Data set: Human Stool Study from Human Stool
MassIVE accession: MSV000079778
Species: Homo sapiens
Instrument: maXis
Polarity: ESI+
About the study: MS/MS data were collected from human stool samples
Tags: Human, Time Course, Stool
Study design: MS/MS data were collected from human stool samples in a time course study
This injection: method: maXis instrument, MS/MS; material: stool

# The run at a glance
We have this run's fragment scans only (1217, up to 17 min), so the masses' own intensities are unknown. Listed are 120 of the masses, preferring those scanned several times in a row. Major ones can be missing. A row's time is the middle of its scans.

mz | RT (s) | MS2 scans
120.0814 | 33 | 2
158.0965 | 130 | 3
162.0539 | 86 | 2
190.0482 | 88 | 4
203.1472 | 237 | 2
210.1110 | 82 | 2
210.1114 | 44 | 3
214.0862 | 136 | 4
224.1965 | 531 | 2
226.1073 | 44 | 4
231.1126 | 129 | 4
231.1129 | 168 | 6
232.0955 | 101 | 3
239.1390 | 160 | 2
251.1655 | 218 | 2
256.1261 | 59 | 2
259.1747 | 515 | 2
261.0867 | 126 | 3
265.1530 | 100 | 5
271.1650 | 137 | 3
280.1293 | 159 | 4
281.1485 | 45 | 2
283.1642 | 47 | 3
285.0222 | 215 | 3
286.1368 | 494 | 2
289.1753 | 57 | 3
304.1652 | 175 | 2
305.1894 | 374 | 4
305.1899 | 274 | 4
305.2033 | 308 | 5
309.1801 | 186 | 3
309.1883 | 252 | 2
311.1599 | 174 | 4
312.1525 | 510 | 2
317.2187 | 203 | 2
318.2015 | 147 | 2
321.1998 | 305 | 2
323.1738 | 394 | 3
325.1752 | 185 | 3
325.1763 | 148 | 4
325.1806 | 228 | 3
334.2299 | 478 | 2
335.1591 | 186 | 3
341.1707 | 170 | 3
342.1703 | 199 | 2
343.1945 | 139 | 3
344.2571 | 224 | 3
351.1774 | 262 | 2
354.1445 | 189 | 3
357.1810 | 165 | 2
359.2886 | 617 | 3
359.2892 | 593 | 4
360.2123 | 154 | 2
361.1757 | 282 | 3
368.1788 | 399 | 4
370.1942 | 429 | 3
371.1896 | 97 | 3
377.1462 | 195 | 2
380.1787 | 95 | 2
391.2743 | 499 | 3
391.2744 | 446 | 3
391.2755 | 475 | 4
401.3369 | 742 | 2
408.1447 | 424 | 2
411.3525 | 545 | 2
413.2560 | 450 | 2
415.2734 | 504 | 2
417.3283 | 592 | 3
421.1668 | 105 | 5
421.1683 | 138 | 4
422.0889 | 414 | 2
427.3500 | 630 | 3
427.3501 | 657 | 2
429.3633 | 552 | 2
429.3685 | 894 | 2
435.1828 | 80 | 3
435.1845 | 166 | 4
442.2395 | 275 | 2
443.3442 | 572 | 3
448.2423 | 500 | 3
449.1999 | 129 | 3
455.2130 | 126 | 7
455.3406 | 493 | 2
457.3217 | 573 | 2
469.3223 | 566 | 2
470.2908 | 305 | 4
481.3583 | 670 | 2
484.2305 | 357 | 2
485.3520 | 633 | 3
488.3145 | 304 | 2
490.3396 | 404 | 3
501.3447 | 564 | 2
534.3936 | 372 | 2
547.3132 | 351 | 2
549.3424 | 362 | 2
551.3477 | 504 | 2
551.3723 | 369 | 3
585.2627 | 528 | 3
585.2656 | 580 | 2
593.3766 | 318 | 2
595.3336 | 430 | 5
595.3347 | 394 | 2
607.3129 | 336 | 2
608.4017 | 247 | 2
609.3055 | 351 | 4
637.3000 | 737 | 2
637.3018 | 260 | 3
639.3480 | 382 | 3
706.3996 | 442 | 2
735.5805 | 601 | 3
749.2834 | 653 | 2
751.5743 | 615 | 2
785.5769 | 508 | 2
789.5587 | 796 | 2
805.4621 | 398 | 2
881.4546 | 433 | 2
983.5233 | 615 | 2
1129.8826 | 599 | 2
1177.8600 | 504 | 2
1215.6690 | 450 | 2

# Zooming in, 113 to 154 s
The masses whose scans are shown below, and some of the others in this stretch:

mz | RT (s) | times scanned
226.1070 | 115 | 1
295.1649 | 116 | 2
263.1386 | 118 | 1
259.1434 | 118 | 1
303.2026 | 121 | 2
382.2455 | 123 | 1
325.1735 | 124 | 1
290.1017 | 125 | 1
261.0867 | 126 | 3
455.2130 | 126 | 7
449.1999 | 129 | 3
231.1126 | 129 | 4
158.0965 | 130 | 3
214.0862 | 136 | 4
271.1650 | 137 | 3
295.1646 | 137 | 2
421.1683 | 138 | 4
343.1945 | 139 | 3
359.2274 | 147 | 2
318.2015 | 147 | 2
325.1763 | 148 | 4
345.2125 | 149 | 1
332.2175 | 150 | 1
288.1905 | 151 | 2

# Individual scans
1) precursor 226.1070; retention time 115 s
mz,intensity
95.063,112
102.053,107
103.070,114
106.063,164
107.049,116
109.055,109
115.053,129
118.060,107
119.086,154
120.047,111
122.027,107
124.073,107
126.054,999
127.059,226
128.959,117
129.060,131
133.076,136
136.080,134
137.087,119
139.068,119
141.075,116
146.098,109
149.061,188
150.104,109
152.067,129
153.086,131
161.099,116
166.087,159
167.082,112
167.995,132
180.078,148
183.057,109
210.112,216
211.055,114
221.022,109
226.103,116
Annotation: Ion formula probably C11H16NO4+. Much of the strong signal is not assigned to this ion.

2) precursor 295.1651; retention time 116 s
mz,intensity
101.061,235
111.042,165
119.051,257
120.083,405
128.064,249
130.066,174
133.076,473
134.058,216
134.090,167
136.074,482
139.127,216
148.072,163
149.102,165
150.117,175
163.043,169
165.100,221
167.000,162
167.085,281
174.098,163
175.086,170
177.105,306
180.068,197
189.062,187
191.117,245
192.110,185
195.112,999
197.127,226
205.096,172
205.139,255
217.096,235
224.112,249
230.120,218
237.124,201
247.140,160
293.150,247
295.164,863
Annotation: Ion C15H23N2O4+, likely [M+H]+ of C15H22N2O4; structure open. This scan alone may not settle the call.
Annotated peaks: m/z 101.061 C5H9O2+ | m/z 120.083 C8H10N+ | m/z 130.066 C9H8N+ | m/z 133.076 C8H9N2+ | m/z 136.074 C8H10NO+ | m/z 167.085 C13H11+ | m/z 175.086 C10H11N2O+ | m/z 191.117 C11H15N2O+ | m/z 195.112 C10H15N2O2+ | m/z 197.127 C10H17N2O2+ | m/z 205.096 C11H13N2O2+ | m/z 217.096 C12H13N2O2+ | m/z 230.120 C14H16NO2+ | m/z 237.124 C12H17N2O3+ | m/z 295.164 C15H23N2O4+ (precursor)

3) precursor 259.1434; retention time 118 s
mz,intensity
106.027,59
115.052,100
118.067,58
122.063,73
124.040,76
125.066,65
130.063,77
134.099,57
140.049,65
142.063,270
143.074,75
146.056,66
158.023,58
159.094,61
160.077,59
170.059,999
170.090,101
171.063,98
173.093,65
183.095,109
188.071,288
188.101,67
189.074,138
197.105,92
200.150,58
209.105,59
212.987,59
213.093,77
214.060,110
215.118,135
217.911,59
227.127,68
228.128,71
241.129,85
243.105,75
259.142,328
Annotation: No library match. Tentative formulas, best first: C15H19N2O2+, score 0.75. The first would be C15H18N2O2 as [M+H]+. Assuming C15H19N2O2+: assigned ions: 215.118 C13H15N2O+, 213.093 C14H13O2+, 197.105 C13H13N2+, 188.071 C11H10NO2+, 170.059 C11H8NO+, 160.077 C10H10NO+, 140.049 C10H6N+, 130.063 C9H8N+, 124.040 C6H6NO2+, 118.067 C8H8N+, 115.052 C4H7N2O2+, 106.027 C6H4NO+.

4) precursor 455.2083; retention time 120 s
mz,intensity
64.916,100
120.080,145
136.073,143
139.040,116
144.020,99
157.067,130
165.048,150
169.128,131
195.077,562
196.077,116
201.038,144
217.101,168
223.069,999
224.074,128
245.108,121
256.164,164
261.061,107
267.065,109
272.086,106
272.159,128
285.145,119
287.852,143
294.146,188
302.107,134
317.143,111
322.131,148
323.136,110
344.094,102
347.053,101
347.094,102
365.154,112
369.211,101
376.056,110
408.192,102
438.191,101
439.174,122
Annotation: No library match. Formula: undetermined. Mass differences fit C3H2O3 to 369.211.

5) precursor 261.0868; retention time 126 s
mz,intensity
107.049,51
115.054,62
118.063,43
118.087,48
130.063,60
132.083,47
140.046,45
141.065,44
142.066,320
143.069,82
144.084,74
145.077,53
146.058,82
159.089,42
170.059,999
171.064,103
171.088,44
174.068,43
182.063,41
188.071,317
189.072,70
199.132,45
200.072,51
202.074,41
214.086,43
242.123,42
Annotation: [M+H]+ of C13H12N2O4; best candidate, uncertain: O=C(O)C1Cc2c([nH]c3ccccc23)C(C(=O)O)N1.
Annotated peaks: m/z 107.049 C7H7O+ | m/z 115.054 C9H7+ | m/z 118.063 C8H8N+ | m/z 130.063 C9H8N+ | m/z 141.065 C6H9N2O2+ | m/z 142.066 C10H8N+ | m/z 145.077 C9H9N2+ | m/z 170.059 C11H8NO+ | m/z 188.071 C11H10NO2+ | m/z 200.072 C12H10NO2+
Candidates for C13H12N2O4 [M+H]+, with the chance of each: O=C(O)C1Cc2c([nH]c3ccccc23)C(C(=O)O)N1, p=0.55 | none of these, p=0.45

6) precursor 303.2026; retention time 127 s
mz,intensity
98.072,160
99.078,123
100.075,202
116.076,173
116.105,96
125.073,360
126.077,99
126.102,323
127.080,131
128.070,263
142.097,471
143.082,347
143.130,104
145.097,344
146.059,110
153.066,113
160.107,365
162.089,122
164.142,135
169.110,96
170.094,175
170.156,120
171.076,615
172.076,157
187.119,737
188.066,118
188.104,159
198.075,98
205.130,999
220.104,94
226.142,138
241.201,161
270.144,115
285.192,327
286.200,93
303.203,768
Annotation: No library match. Tentative formulas, best first: C13H27N4O4+, score 0.72. The first would be C13H26N4O4 as [M+H]+. Assuming C13H27N4O4+: fragments: 285.192 C13H25N4O3+, 241.201 C12H25N4O+, 226.142 C12H20NO3+, 205.130 C7H17N4O3+, 188.066 C6H10N3O4+, 187.119 C7H15N4O2+, 171.076 C7H11N2O3+, 164.142 C11H18N+, 160.107 C6H14N3O2+, 153.066 C7H9N2O2+, 146.059 C9H8NO+, 145.097 C6H13N2O2+, 143.130 C6H15N4+, 143.082 C6H11N2O2+, 142.097 C6H12N3O+, 128.070 C6H10NO2+, 126.102 C6H12N3+, 125.073 C6H9N2O+, 100.075 C5H10NO+, 98.072 C4H8N3+. Mass differences fit H2O to 285.192.

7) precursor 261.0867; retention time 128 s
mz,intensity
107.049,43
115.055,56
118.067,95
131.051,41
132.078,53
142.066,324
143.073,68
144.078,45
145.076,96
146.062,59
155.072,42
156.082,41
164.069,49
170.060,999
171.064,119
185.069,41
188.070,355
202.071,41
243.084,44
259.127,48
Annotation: [M+H]+ of C13H12N2O4; best candidate, uncertain: O=C(O)C1Cc2c([nH]c3ccccc23)C(C(=O)O)N1.
Annotated peaks: m/z 107.049 C7H7O+ | m/z 115.055 C9H7+ | m/z 118.067 C8H8N+ | m/z 131.051 C9H7O+ | m/z 142.066 C10H8N+ | m/z 145.076 C9H9N2+ | m/z 156.082 C11H10N+ | m/z 164.069 C9H10NO2+ | m/z 170.060 C11H8NO+ | m/z 185.069 C11H9N2O+ | m/z 188.070 C11H10NO2+
Candidates for C13H12N2O4 [M+H]+, with the chance of each: O=C(O)C1Cc2c([nH]c3ccccc23)C(C(=O)O)N1, p=0.55 | none of these, p=0.45

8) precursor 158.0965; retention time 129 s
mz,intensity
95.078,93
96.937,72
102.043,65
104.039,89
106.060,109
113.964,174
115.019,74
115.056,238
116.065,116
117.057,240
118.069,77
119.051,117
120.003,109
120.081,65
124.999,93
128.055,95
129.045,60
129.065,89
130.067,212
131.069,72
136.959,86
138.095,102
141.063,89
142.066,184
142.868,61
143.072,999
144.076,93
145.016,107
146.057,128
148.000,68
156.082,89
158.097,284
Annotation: Ion C11H12N+, likely [M+H]+ of C11H11N; structure open. This scan alone may not settle the call.
Annotated peaks: m/z 115.056 C9H7+ | m/z 120.081 C8H10N+ | m/z 130.067 C9H8N+ | m/z 142.066 C10H8N+ | m/z 158.097 C11H12N+ (precursor)

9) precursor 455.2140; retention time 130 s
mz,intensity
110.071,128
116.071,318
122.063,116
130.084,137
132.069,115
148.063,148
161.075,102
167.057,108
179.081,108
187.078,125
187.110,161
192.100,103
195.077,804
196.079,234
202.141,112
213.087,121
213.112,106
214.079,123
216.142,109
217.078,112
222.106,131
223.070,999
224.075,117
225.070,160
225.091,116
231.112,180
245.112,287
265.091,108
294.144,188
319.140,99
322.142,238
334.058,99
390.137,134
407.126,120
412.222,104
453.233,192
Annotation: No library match. Tentative formulas, best first: C20H31N4O8+, score 0.13. By mass alone: 116.071 C5H10NO2+.

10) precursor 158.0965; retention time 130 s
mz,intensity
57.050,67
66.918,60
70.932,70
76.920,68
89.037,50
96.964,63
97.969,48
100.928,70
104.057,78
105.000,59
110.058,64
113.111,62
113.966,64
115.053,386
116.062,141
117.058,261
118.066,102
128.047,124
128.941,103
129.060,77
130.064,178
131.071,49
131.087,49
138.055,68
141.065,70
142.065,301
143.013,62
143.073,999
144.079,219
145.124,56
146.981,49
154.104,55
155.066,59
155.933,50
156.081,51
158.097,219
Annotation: Ion formula C11H12N+; adduct and structure open. Possibly formed in the source.
Annotated peaks: m/z 89.037 C7H5+ | m/z 115.053 C9H7+ | m/z 118.066 C8H8N+ | m/z 130.064 C9H8N+ | m/z 131.087 C10H11+ | m/z 142.065 C10H8N+ | m/z 158.097 C11H12N+ (precursor)

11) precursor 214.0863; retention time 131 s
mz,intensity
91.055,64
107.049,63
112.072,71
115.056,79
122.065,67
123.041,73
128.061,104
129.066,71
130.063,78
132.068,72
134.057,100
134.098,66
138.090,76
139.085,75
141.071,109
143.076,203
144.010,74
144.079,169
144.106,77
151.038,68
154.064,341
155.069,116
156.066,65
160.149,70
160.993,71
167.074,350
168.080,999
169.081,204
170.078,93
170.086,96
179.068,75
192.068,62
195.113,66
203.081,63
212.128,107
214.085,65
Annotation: Ion C13H12NO2+, likely [M+H]+ of C13H11NO2; structure open.
Annotated peaks: m/z 91.055 C7H7+ | m/z 107.049 C7H7O+ | m/z 115.056 C9H7+ | m/z 141.071 C11H9+ | m/z 144.079 C10H10N+ | m/z 154.064 C11H8N+ | m/z 168.080 C12H10N+ | m/z 214.085 C13H12NO2+ (precursor)

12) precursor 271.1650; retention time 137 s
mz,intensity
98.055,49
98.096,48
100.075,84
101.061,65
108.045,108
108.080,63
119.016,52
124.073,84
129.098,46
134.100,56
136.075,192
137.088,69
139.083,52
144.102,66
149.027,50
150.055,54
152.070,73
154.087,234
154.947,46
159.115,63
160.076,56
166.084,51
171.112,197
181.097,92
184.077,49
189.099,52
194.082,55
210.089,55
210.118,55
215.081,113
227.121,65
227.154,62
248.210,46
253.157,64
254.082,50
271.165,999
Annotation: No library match. Tentative formulas, best first: C13H23N2O4+, score 0.81. The first would be C13H22N2O4 as [M+H]+. Assuming C13H23N2O4+: assigned ions: 253.157 C13H21N2O3+, 194.082 C10H12NO3+, 181.097 C9H13N2O2+, 171.112 C8H15N2O2+, 160.076 C10H10NO+, 159.115 C12H15+, 154.087 C8H12NO2+, 152.070 C8H10NO2+, 144.102 C7H14NO2+, 136.075 C8H10NO+, 108.080 C7H10N+, 108.045 C6H6NO+, 101.061 C5H9O2+, 100.075 C5H10NO+, 98.096 C6H12N+. Mass differences fit H2O to 253.157.

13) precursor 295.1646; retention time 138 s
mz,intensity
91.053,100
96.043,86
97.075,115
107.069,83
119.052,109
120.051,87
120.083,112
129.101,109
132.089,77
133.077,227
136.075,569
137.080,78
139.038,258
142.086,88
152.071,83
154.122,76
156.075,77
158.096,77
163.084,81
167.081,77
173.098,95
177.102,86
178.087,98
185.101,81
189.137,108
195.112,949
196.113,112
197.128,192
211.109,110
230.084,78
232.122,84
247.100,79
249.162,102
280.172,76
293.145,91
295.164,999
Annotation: Ion C15H23N2O4+, likely [M+H]+ of C15H22N2O4; structure open.
Annotated peaks: m/z 91.053 C7H7+ | m/z 96.043 C5H6NO+ | m/z 97.075 C5H9N2+ | m/z 107.069 C4H11O3+ | m/z 120.083 C8H10N+ | m/z 129.101 C6H13N2O+ | m/z 133.077 C8H9N2+ | m/z 136.075 C8H10NO+ | m/z 139.038 C7H7O3+ | m/z 142.086 C7H12NO2+ | m/z 152.071 C8H10NO2+ | m/z 154.122 C9H16NO+ | m/z 158.096 C11H12N+ | m/z 167.081 C8H11N2O2+ | m/z 173.098 C12H13O+ | m/z 177.102 C10H13N2O+ | m/z 178.087 C10H12NO2+ | m/z 189.137 C12H17N2+ | m/z 195.112 C10H15N2O2+ | m/z 197.128 C10H17N2O2+ | m/z 211.109 C10H15N2O3+ | m/z 249.162 C14H21N2O2+ | m/z 295.164 C15H23N2O4+ (precursor)

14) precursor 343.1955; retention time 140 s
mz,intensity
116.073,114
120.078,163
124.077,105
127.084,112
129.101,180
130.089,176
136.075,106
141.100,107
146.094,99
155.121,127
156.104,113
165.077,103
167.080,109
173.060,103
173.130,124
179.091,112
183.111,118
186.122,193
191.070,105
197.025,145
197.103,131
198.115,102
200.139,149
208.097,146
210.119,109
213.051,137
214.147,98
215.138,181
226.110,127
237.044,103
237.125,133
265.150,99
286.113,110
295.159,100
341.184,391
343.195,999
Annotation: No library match. Formula: undetermined. Mass differences fit C6H6 to 265.150. By mass alone: 156.104 C8H14NO2+, 124.077 C7H10NO+.

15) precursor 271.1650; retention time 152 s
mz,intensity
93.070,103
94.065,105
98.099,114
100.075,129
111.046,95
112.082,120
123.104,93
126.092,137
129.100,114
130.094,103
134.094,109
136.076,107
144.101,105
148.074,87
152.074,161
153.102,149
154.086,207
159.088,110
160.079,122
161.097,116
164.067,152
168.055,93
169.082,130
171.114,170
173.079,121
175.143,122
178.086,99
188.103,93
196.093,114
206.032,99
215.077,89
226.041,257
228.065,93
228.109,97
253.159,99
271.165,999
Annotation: Ion C13H23N2O4+, likely [M+H]+ of C13H22N2O4; structure open. This scan alone may not settle the call.
Annotated peaks: m/z 93.070 C7H9+ | m/z 94.065 C6H8N+ | m/z 100.075 C5H10NO+ | m/z 126.092 C7H12NO+ | m/z 136.076 C8H10NO+ | m/z 144.101 C7H14NO2+ | m/z 153.102 C8H13N2O+ | m/z 154.086 C8H12NO2+ | m/z 161.097 C11H13O+ | m/z 171.114 C8H15N2O2+ | m/z 175.143 C8H19N2O2+ | m/z 178.086 C10H12NO2+ | m/z 271.165 C13H23N2O4+ (precursor)

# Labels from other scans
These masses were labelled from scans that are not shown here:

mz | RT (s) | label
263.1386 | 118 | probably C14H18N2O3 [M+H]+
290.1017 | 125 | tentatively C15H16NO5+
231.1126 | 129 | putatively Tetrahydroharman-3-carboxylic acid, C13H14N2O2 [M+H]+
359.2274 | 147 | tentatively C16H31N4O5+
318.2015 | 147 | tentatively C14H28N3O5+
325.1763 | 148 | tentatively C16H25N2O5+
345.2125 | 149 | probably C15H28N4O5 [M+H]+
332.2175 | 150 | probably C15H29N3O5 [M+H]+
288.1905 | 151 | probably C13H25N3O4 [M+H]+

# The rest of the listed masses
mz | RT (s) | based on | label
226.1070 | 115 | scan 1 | tentatively C11H16NO4+ (the spectrum may be mixed)
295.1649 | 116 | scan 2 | probably C15H22N2O4 [M+H]+
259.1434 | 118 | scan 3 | no label
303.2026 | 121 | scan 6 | no label
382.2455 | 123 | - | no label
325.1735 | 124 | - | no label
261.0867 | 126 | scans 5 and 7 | tentatively O=C(O)C1Cc2c([nH]c3ccccc23)C(C(=O)O)N1, C13H12N2O4 [M+H]+
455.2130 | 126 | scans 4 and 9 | no label
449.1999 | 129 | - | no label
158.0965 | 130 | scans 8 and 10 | probably C11H11N [M+H]+
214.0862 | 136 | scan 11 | probably C13H11NO2 [M+H]+
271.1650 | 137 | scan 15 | probably C13H22N2O4 [M+H]+
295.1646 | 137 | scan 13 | probably C15H22N2O4 [M+H]+
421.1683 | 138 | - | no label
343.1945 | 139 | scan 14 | no label